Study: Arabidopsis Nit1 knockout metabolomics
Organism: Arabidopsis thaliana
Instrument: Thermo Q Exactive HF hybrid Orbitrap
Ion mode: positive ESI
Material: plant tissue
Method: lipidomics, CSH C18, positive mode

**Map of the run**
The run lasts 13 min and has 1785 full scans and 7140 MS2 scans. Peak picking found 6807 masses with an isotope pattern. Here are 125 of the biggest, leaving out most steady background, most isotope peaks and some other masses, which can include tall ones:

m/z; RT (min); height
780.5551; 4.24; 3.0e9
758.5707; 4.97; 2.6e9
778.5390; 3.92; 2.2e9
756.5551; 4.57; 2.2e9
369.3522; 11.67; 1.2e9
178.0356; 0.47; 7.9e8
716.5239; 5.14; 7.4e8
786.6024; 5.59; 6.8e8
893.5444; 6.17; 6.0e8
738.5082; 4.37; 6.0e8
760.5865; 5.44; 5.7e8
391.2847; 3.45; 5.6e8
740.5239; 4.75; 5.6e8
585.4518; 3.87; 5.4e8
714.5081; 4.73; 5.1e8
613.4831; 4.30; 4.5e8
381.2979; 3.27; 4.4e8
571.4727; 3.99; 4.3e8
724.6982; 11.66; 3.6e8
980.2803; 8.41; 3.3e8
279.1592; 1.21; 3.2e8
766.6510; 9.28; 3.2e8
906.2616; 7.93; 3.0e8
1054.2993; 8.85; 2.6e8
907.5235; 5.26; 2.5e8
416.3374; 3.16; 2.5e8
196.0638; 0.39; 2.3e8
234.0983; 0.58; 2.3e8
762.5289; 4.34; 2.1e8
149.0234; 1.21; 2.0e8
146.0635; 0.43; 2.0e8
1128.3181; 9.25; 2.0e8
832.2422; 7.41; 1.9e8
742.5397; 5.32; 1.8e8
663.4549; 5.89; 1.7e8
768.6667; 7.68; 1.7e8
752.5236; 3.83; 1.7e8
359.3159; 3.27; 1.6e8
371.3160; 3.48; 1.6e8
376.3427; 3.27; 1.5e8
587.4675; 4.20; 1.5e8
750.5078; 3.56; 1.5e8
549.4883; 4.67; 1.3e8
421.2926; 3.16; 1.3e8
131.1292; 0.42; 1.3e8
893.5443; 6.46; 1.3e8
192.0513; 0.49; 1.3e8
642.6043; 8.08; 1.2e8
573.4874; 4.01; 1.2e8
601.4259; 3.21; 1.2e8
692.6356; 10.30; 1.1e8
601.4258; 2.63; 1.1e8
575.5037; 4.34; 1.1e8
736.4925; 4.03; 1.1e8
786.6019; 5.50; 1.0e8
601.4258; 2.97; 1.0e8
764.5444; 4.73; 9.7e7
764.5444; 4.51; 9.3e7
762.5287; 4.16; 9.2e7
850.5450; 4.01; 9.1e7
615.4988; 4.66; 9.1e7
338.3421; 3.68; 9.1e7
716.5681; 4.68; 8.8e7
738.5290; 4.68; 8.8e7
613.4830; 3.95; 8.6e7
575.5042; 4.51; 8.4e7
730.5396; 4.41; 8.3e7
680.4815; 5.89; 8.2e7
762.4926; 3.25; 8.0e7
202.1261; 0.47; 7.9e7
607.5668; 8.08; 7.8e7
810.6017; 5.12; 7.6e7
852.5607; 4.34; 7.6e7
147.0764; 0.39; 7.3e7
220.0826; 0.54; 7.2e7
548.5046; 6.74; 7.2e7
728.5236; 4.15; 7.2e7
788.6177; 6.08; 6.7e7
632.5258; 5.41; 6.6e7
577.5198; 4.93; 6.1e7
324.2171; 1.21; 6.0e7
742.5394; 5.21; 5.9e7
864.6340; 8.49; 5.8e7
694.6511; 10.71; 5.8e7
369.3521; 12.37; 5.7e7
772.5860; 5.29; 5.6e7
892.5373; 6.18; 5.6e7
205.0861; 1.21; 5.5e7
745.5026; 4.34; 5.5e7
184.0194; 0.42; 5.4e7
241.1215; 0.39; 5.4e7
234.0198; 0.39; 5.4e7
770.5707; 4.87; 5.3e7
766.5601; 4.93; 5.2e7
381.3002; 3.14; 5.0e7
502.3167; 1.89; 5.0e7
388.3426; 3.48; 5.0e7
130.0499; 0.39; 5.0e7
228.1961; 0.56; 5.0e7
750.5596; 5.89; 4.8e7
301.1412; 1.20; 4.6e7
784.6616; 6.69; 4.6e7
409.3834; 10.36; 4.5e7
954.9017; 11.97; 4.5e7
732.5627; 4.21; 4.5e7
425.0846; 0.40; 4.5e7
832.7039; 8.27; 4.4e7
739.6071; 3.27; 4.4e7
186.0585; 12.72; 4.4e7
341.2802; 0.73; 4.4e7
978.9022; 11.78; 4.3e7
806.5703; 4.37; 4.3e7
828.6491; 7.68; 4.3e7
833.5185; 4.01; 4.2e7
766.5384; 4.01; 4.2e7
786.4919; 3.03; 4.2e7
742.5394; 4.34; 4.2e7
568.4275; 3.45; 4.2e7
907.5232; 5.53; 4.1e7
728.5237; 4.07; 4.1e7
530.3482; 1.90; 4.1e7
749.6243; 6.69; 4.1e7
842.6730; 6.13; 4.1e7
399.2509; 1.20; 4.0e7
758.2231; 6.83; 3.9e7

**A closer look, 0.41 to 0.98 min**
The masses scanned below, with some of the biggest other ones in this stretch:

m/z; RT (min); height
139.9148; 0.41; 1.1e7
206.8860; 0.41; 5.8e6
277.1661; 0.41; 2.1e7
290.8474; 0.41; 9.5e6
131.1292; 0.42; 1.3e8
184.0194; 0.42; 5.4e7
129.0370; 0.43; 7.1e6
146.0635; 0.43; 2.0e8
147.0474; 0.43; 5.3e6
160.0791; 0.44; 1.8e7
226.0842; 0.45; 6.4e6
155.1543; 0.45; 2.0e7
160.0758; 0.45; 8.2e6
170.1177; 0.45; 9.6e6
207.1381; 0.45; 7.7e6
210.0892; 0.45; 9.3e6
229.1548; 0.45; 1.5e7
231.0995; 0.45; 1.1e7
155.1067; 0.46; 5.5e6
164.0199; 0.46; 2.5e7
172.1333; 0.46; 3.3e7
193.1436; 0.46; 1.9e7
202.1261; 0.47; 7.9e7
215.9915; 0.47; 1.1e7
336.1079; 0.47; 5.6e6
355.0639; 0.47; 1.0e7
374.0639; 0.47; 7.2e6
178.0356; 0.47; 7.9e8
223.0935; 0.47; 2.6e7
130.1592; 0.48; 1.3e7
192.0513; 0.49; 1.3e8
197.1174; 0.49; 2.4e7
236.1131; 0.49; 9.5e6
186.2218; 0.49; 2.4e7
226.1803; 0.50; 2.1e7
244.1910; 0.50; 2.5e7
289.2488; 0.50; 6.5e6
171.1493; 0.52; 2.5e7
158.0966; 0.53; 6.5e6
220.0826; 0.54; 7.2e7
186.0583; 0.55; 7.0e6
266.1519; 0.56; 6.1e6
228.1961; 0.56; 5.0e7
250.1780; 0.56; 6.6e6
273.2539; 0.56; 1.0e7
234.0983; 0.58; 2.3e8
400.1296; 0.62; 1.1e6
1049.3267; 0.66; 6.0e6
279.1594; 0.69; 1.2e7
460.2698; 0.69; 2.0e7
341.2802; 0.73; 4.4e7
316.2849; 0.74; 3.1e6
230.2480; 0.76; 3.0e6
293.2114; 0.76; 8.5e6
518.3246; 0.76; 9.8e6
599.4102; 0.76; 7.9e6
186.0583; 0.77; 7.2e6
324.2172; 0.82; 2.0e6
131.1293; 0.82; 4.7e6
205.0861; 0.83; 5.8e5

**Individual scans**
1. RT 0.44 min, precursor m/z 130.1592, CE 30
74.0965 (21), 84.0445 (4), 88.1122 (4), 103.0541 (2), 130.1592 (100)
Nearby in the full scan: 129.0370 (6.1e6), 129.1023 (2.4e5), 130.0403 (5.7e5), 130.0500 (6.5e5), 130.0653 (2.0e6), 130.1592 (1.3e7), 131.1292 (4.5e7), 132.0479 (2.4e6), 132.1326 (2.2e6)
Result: The ion is C8H20N+. Class: Organonitrogen compounds. Possibly formed in the source.
Peak assignments: m/z 130.1592 C8H20N+ precursor | m/z 88.1122 C5H14N+ | m/z 74.0965 C4H12N+

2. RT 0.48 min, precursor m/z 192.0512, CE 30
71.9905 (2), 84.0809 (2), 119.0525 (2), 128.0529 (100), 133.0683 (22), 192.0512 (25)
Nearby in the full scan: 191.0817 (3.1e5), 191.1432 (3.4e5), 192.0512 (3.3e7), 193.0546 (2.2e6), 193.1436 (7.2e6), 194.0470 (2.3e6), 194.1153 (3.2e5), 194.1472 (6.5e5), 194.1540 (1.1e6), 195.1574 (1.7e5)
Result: The ion is C7H14NOS2+. Class: Sulfoxides.
Peak assignments: m/z 192.0512 C7H14NOS2+ precursor | m/z 133.0683 C6H13OS+ | m/z 128.0529 C6H10NS+

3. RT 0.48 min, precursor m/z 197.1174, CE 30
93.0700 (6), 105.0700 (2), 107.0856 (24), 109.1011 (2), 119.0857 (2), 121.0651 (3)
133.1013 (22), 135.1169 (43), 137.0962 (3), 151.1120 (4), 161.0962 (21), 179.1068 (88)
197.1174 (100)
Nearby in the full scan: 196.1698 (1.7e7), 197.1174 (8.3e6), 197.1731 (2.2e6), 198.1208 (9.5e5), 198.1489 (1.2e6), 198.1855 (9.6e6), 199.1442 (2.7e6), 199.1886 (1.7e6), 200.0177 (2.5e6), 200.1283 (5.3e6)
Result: [M+H]+ of Loliolide (C11H16O3); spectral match. CC1(C)CC(O)CC2(C)OC(=O)C=C12. Class: Organoheterocyclic compounds > Benzofurans.
Peak assignments: m/z 197.1174 C11H17O3+ precursor | m/z 179.1068 C11H15O2+ | m/z 161.0962 C11H13O+ | m/z 151.1120 C10H15O+ | m/z 137.0962 C9H13O+ | m/z 135.1169 C10H15+ | m/z 133.1013 C10H13+ | m/z 121.0651 C8H9O+ | m/z 119.0857 C9H11+ | m/z 109.1011 C8H13+ | m/z 107.0856 C8H11+ | m/z 105.0700 C8H9+ | m/z 93.0700 C7H9+

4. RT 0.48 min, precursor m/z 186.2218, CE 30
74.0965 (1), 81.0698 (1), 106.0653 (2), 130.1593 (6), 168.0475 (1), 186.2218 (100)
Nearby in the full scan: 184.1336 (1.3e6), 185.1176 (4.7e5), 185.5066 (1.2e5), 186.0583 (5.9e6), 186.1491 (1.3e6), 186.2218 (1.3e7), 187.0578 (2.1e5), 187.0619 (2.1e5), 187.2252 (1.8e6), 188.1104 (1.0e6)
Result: The ion is C12H28N+. Class: Organonitrogen compounds.
Peak assignments: m/z 186.2218 C12H28N+ precursor | m/z 130.1593 C8H20N+ | m/z 74.0965 C4H12N+

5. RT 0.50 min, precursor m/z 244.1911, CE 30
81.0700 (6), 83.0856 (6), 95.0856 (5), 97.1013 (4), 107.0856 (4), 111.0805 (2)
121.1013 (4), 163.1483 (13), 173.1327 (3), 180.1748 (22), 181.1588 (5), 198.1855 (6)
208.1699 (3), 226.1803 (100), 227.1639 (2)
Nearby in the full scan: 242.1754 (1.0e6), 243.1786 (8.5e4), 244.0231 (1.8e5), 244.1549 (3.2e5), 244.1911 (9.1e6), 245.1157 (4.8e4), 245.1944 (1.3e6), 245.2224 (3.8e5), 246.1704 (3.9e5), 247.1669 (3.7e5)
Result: Ion C13H26NO3+, likely [M+H]+ of C13H25NO3; structure open. Class: Fatty Acyls.
Peak assignments: m/z 226.1803 C13H24NO2+ | m/z 198.1855 C12H24NO+ | m/z 181.1588 C12H21O+ | m/z 180.1748 C12H22N+ | m/z 163.1483 C12H19+ | m/z 107.0856 C8H11+ | m/z 97.1013 C7H13+ | m/z 95.0856 C7H11+ | m/z 83.0856 C6H11+ | m/z 81.0700 C6H9+
Ranked candidates for C13H25NO3 [M+H]+: 13-amino-13-oxotridecanoic acid, NC(=O)CCCCCCCCCCCC(=O)O (in silico) 21% | not listed 79%

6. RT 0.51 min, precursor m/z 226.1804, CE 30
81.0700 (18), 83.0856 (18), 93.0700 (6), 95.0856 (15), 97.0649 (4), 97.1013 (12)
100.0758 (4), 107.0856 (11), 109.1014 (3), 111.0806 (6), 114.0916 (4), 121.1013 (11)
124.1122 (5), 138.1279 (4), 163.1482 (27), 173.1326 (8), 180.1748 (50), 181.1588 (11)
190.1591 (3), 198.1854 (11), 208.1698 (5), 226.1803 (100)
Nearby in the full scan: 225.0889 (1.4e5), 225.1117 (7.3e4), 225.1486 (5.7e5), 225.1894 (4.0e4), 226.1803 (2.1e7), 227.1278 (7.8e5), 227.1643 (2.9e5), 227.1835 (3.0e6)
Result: Comes out with scan 5, and together they fit one molecule, C13H25NO3, as [M+H]+ there and [M+H-H2O]+ here. That would make the ion C13H24NO2+.
Peak assignments: m/z 226.1803 C13H24NO2+ precursor | m/z 208.1698 C13H22NO+ | m/z 190.1591 C13H20N+ | m/z 181.1588 C12H21O+ | m/z 180.1748 C12H22N+ | m/z 173.1326 C13H17+ | m/z 163.1482 C12H19+ | m/z 138.1279 C9H16N+ | m/z 124.1122 C8H14N+ | m/z 121.1013 C9H13+ | m/z 114.0916 C6H12NO+ | m/z 111.0806 C7H11O+ | m/z 109.1014 C8H13+ | m/z 107.0856 C8H11+ | m/z 100.0758 C5H10NO+ | m/z 97.1013 C7H13+ | m/z 97.0649 C6H9O+ | m/z 95.0856 C7H11+ | m/z 93.0700 C7H9+ | m/z 83.0856 C6H11+ | m/z 81.0700 C6H9+

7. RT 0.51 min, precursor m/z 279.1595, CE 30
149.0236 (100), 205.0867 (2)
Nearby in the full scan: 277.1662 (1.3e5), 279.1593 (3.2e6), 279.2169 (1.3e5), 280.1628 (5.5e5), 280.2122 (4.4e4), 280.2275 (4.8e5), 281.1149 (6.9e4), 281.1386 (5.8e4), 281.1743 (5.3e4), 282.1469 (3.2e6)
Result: [M+H]+ of C16H22O4; a weak lead is Dibutyl phthalate, CCCCOC(=O)c1ccccc1C(=O)OCCCC or something close to it. Class: Benzene and substituted derivatives.
Peak assignments: m/z 149.0236 C8H5O3+
Ranked candidates for C16H22O4 [M+H]+: Dibutyl phthalate, CCCCOC(=O)c1ccccc1C(=O)OCCCC 47% | Diisobutyl phthalate, CC(C)COC(=O)c1ccccc1C(=O)OCC(C)C 6% | Octyl hydrogen phthalate, CCCCCCCCOC(=O)c1ccccc1C(=O)O 5% | not listed 42%

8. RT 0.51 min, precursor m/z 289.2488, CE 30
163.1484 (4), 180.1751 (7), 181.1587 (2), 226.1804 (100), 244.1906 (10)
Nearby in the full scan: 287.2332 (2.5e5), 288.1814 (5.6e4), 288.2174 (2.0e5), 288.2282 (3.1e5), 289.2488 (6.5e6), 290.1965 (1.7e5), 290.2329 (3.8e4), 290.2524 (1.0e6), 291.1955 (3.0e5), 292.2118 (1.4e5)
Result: Tentative composition C15H33N2O3+.
Peak assignments: m/z 244.1906 C13H26NO3+ | m/z 226.1804 C13H24NO2+ | m/z 180.1751 C12H22N+ | m/z 163.1484 C12H19+

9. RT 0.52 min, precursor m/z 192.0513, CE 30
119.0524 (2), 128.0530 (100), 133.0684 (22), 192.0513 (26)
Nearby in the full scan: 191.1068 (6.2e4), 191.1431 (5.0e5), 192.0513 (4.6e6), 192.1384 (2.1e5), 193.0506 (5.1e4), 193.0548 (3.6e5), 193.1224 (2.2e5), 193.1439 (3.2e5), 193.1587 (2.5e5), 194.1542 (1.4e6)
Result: [M+H]+ of C7H13NOS2, probably 1-isothiocyanato-5-(methylsulfinyl)pentane, C[S+]([O-])CCCCCN=C=S. Class: Sulfoxides.
Peak assignments: m/z 192.0513 C7H14NOS2+ precursor | m/z 133.0684 C6H13OS+ | m/z 128.0530 C6H10NS+
Ranked candidates for C7H13NOS2 [M+H]+: 1-isothiocyanato-5-(methylsulfinyl)pentane, C[S+]([O-])CCCCCN=C=S 74% | not listed 26%

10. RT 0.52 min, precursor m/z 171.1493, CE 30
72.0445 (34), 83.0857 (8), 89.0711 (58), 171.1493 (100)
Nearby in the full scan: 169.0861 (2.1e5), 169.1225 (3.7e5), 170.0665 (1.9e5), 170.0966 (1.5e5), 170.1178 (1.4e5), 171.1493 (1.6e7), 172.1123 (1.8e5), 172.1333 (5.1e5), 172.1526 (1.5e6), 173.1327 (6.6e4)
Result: Ion C9H19N2O+, likely [M+H]+ of C9H18N2O; structure open.
Peak assignments: m/z 171.1493 C9H19N2O+ precursor | m/z 89.0711 C3H9N2O+ | m/z 83.0857 C6H11+ | m/z 72.0445 C3H6NO+
Ranked candidates for C9H18N2O [M+H]+: 3-Cyclohexyl-1,1-dimethylurea, CN(C)C(=O)NC1CCCCC1 28% | not listed 72%

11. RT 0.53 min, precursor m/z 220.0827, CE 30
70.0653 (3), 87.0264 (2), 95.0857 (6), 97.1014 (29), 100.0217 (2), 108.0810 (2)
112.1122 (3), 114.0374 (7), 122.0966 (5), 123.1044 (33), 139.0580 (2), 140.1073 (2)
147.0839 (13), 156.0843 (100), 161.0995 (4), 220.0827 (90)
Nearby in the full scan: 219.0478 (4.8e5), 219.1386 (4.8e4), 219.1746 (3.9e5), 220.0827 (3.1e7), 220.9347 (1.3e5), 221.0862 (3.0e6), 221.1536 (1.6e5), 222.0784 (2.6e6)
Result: Level 3: C9H17NOS2 | [M+H]+ | 7-Methylsulfinylheptyl isothiocyanate or isomer | CS(=O)CCCCCCCN=C=S.
Peak assignments: m/z 220.0827 C9H18NOS2+ precursor | m/z 156.0843 C8H14NS+ | m/z 147.0839 C7H15OS+ | m/z 122.0966 C8H12N+ | m/z 114.0374 C5H8NS+ | m/z 112.1122 C7H14N+ | m/z 108.0810 C7H10N+ | m/z 100.0217 C4H6NS+ | m/z 97.1014 C7H13+ | m/z 95.0857 C7H11+

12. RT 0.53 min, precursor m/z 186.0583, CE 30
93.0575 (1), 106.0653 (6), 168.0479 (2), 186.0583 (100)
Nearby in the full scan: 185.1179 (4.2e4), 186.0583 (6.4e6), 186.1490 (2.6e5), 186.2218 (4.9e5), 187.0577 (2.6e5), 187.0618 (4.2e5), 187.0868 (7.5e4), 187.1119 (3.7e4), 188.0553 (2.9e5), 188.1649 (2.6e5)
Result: Tentative composition C8H12NO2S+. The call may need more than this one scan.
Peak assignments: m/z 186.0583 C8H12NO2S+ precursor | m/z 168.0479 C8H10NOS+ | m/z 106.0653 C7H8N+ | m/z 93.0575 C6H7N+•

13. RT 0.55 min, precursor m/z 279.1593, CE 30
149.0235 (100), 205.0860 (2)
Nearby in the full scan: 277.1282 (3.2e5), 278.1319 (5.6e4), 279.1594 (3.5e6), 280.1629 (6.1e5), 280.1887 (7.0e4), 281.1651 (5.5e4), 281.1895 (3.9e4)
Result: [M+H]+ of C16H22O4; a weak lead is Dibutyl phthalate, CCCCOC(=O)c1ccccc1C(=O)OCCCC or something close to it. Class: Benzene and substituted derivatives.
Peak assignments: m/z 149.0235 C8H5O3+
Ranked candidates for C16H22O4 [M+H]+: Dibutyl phthalate, CCCCOC(=O)c1ccccc1C(=O)OCCCC 48% | Diisobutyl phthalate, CC(C)COC(=O)c1ccccc1C(=O)OCC(C)C 7% | Octyl hydrogen phthalate, CCCCCCCCOC(=O)c1ccccc1C(=O)O 5% | MEHP, CCCCC(CC)COC(=O)c1ccccc1C(=O)O 4% | not listed 36%

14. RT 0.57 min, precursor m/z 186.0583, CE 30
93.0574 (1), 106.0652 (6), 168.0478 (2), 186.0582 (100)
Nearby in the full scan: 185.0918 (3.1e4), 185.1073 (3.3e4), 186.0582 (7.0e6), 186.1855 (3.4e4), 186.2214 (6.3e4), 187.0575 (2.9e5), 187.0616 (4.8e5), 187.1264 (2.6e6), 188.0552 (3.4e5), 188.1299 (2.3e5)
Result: Tentative composition C8H12NO2S+. The call may need more than this one scan.
Peak assignments: m/z 186.0582 C8H12NO2S+ precursor | m/z 168.0478 C8H10NOS+ | m/z 106.0652 C7H8N+ | m/z 93.0574 C6H7N+•

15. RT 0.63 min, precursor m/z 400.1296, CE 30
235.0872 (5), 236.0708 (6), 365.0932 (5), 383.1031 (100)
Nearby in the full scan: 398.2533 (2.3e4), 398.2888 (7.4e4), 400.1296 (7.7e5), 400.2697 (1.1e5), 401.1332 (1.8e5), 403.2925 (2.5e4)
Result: The ion is C23H18N3O4+.
Peak assignments: m/z 383.1031 C23H15N2O4+ | m/z 365.0932 C23H13N2O3+ | m/z 236.0708 C15H10NO2+ | m/z 235.0872 C15H11N2O+

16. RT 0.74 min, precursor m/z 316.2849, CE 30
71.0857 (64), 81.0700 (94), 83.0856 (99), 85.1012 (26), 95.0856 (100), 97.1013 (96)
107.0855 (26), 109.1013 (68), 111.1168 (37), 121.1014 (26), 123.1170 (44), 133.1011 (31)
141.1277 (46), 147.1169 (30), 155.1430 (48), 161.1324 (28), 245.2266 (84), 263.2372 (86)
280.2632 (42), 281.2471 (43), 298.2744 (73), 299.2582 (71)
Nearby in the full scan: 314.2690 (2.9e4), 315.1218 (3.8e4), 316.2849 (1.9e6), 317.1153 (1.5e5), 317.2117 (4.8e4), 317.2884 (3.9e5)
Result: The ion is C18H38NO3+.
Peak assignments: m/z 299.2582 C18H35O3+ | m/z 298.2744 C18H36NO2+ | m/z 281.2471 C18H33O2+ | m/z 280.2632 C18H34NO+ | m/z 263.2372 C18H31O+ | m/z 245.2266 C18H29+ | m/z 161.1324 C12H17+ | m/z 155.1430 C10H19O+ | m/z 147.1169 C11H15+ | m/z 141.1277 C9H17O+ | m/z 133.1011 C10H13+ | m/z 123.1170 C9H15+ | m/z 121.1014 C9H13+ | m/z 111.1168 C8H15+ | m/z 109.1013 C8H13+ | m/z 107.0855 C8H11+ | m/z 97.1013 C7H13+ | m/z 95.0856 C7H11+ | m/z 85.1012 C6H13+ | m/z 83.0856 C6H11+ | m/z 81.0700 C6H9+ | m/z 71.0857 C5H11+

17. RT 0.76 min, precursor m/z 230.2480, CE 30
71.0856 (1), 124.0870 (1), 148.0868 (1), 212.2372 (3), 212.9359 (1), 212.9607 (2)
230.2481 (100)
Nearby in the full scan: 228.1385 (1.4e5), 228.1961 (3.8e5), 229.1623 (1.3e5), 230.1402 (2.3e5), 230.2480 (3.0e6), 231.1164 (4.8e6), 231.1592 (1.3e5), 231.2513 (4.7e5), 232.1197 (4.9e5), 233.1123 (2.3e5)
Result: The ion is C14H32NO+.
Peak assignments: m/z 230.2481 C14H32NO+ precursor | m/z 212.2372 C14H30N+ | m/z 71.0856 C5H11+
Ranked candidates for C14H31NO [M+H]+: 12-(dimethylamino)dodecan-6-ol, CCCCCC(O)CCCCCCN(C)C 6% | 1-(dimethylamino)dodecan-2-ol, CCCCCCCCCCC(O)CN(C)C 4% | not listed 90%

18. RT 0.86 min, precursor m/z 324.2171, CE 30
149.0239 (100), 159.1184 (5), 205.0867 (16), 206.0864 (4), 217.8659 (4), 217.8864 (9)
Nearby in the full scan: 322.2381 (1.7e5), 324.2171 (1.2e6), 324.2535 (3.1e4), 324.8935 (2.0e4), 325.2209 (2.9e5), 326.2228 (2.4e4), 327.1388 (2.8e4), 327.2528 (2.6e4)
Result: Tentative composition C18H30NO4+. Class: Benzene and substituted derivatives.
Peak assignments: m/z 149.0239 C8H5O3+

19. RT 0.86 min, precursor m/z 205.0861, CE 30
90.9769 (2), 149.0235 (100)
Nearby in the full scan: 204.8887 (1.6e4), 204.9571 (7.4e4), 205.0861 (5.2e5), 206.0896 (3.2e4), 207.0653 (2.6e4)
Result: Tentative composition C12H13O3+. Possibly formed in the source.
Peak assignments: m/z 149.0235 C8H5O3+

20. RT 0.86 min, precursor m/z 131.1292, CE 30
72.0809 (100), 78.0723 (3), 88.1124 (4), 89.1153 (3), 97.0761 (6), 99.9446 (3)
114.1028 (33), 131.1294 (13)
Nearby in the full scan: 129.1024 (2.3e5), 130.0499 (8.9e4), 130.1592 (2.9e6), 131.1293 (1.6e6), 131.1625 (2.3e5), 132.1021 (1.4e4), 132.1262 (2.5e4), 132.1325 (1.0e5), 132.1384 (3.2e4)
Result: [M+H]+ of C5H14N4, probably Agmatine, N=C(N)NCCCCN. Class: Organonitrogen compounds.
Peak assignments: m/z 131.1294 C5H15N4+ precursor | m/z 114.1028 C5H12N3+ | m/z 72.0809 C4H10N+
Ranked candidates for C5H14N4 [M+H]+: Agmatine, N=C(N)NCCCCN 90% | not listed 10%

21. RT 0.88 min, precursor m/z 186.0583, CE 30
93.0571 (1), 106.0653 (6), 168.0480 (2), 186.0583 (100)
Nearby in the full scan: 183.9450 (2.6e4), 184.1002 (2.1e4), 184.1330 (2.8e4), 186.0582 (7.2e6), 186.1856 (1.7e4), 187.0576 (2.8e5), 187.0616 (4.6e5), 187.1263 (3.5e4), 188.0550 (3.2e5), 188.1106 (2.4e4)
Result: Tentative composition C8H12NO2S+. The call may need more than this one scan.
Peak assignments: m/z 186.0583 C8H12NO2S+ precursor | m/z 168.0480 C8H10NOS+ | m/z 106.0653 C7H8N+ | m/z 93.0571 C6H7N+•

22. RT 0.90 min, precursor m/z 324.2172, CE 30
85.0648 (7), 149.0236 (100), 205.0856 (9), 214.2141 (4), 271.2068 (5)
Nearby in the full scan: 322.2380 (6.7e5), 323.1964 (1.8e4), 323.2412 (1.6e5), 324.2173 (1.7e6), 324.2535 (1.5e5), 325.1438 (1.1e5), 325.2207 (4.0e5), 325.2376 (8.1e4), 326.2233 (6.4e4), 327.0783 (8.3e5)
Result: The ion is C18H30NO4+. Class: Benzene and substituted derivatives.
Peak assignments: m/z 149.0236 C8H5O3+ | m/z 85.0648 C5H9O+

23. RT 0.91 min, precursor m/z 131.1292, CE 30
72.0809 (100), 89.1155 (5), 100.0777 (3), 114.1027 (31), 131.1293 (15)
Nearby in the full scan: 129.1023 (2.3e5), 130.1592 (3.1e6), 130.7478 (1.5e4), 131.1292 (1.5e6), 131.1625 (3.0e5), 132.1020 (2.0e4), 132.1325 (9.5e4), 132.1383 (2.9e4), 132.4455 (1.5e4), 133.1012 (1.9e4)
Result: C5H14N4, seen as [M+H]+; assigned to Agmatine, N=C(N)NCCCCN. Class: Organonitrogen compounds.
Peak assignments: m/z 131.1293 C5H15N4+ precursor | m/z 114.1027 C5H12N3+ | m/z 72.0809 C4H10N+
Ranked candidates for C5H14N4 [M+H]+: Agmatine, N=C(N)NCCCCN 90% | not listed 10%

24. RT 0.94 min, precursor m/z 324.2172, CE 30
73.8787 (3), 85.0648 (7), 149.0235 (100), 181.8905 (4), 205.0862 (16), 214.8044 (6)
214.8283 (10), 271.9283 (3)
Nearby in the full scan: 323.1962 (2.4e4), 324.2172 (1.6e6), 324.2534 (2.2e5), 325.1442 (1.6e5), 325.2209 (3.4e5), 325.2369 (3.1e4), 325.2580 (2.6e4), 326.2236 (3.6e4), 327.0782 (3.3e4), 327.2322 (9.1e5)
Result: [M+NH4]+ of C18H26O4; probably Dipentyl phthalate, CCCCCOC(=O)c1ccccc1C(=O)OCCCCC or a near isomer. Class: Benzene and substituted derivatives. A better scan would help confirm this.
Peak assignments: m/z 149.0235 C8H5O3+ | m/z 85.0648 C5H9O+

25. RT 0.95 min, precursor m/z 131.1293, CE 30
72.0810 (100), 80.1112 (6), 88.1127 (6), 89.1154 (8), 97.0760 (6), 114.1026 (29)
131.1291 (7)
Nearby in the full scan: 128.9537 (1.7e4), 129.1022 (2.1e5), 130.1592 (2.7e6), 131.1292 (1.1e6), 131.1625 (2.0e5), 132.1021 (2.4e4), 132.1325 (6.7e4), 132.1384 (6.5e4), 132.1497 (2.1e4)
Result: [M+H]+ of C5H14N4, probably Agmatine, N=C(N)NCCCCN. Class: Organonitrogen compounds.
Peak assignments: m/z 131.1291 C5H15N4+ precursor | m/z 114.1026 C5H12N3+ | m/z 72.0810 C4H10N+
Ranked candidates for C5H14N4 [M+H]+: Agmatine, N=C(N)NCCCCN 90% | not listed 10%

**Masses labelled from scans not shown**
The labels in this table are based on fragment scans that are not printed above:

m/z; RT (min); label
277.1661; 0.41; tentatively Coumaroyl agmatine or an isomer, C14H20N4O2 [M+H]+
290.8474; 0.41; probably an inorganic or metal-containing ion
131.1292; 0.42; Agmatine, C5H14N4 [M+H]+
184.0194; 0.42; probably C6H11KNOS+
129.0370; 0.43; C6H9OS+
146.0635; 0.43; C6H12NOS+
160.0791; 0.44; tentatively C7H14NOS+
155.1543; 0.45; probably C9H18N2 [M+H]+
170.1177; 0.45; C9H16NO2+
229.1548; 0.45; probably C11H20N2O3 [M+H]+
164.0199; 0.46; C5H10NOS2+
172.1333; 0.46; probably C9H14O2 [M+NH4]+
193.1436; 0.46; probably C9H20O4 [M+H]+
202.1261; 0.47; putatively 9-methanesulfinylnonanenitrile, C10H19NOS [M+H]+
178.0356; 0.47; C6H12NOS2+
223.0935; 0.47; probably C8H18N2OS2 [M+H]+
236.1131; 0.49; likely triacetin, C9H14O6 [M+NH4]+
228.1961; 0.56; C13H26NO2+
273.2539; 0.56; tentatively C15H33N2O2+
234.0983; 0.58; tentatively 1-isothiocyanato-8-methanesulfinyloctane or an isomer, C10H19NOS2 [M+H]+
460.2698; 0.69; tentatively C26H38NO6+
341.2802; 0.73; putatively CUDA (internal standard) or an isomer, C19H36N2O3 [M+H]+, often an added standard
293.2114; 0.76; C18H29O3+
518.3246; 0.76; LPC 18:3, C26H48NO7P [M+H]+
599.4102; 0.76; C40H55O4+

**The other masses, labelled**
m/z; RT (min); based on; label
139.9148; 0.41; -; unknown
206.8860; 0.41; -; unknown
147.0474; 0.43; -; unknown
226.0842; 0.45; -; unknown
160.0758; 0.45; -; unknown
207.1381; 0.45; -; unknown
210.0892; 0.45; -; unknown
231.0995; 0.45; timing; probably [M+K]+ of the molecule that gives 193.1436 (C9H20O4)
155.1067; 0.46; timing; probably [M+H]+ of the molecule that gives 172.1333 (C9H14O2)
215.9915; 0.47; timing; probably [M+K]+ of the molecule that gives 178.0356 (C6H11NOS2)
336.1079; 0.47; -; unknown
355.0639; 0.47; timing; probably [2M+H]+ of the molecule that gives 178.0356 (C6H11NOS2)
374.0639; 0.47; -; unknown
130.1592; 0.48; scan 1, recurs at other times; C8H20N+ (perhaps background, or a peak's tail)
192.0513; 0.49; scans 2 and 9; likely 1-isothiocyanato-5-(methylsulfinyl)pentane, C7H13NOS2 [M+H]+
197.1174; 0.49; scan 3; putatively Loliolide, C11H16O3 [M+H]+
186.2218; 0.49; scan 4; C12H28N+
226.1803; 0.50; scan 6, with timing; probably [M+H-H2O]+ of the molecule that gives 244.1910 (C13H25NO3)
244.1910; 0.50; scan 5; probably C13H25NO3 [M+H]+
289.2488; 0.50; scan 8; tentatively C15H33N2O3+
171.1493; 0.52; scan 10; probably C9H18N2O [M+H]+
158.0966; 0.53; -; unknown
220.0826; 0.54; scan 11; tentatively 7-Methylsulfinylheptyl isothiocyanate or an isomer, C9H17NOS2 [M+H]+
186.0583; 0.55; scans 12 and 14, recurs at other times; tentatively C8H12NO2S+ (perhaps background, or a peak's tail)
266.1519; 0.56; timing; probably [M+K]+ of the molecule that gives 228.1961 (C13H25NO2)
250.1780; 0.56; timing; probably [M+Na]+ of the molecule that gives 228.1961 (C13H25NO2)
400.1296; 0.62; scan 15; C23H18N3O4+
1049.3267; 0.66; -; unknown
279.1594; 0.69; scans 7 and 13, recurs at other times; tentatively Dibutyl phthalate or an isomer, C16H22O4 [M+H]+, usually a lab contaminant (perhaps background, or a peak's tail)
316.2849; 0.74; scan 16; C18H38NO3+
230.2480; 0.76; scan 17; C14H32NO+
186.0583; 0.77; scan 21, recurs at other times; tentatively C8H12NO2S+ (perhaps background, or a peak's tail)
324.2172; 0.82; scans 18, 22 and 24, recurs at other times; likely Dipentyl phthalate or an isomer, C18H26O4 [M+NH4]+, usually a lab contaminant (perhaps background, or a peak's tail)
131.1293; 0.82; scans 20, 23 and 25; likely Agmatine, C5H14N4 [M+H]+
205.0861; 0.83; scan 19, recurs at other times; tentatively C12H13O3+ (perhaps background, or a peak's tail)

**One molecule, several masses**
- At 0.46 min, 2 masses probably come from one molecule, C9H14O2: 172.1333 [M+NH4]+ and 155.1067 [M+H]+.
- At 0.46 min, 2 masses probably come from one molecule, C9H20O4: 193.1436 [M+H]+ and 231.0995 [M+K]+.
- At 0.47 min, 3 masses probably come from one molecule, C6H11NOS2: 178.0356 [M+H]+, 215.9915 [M+K]+ and 355.0639 [2M+H]+.
- At 0.50 min, 2 masses probably come from one molecule, C13H25NO3: 244.1910 [M+H]+ and 226.1803 [M+H-H2O]+.
- At 0.56 min, 3 masses probably come from one molecule, C13H25NO2: 228.1961 [M+H]+, 250.1780 [M+Na]+ and 266.1519 [M+K]+.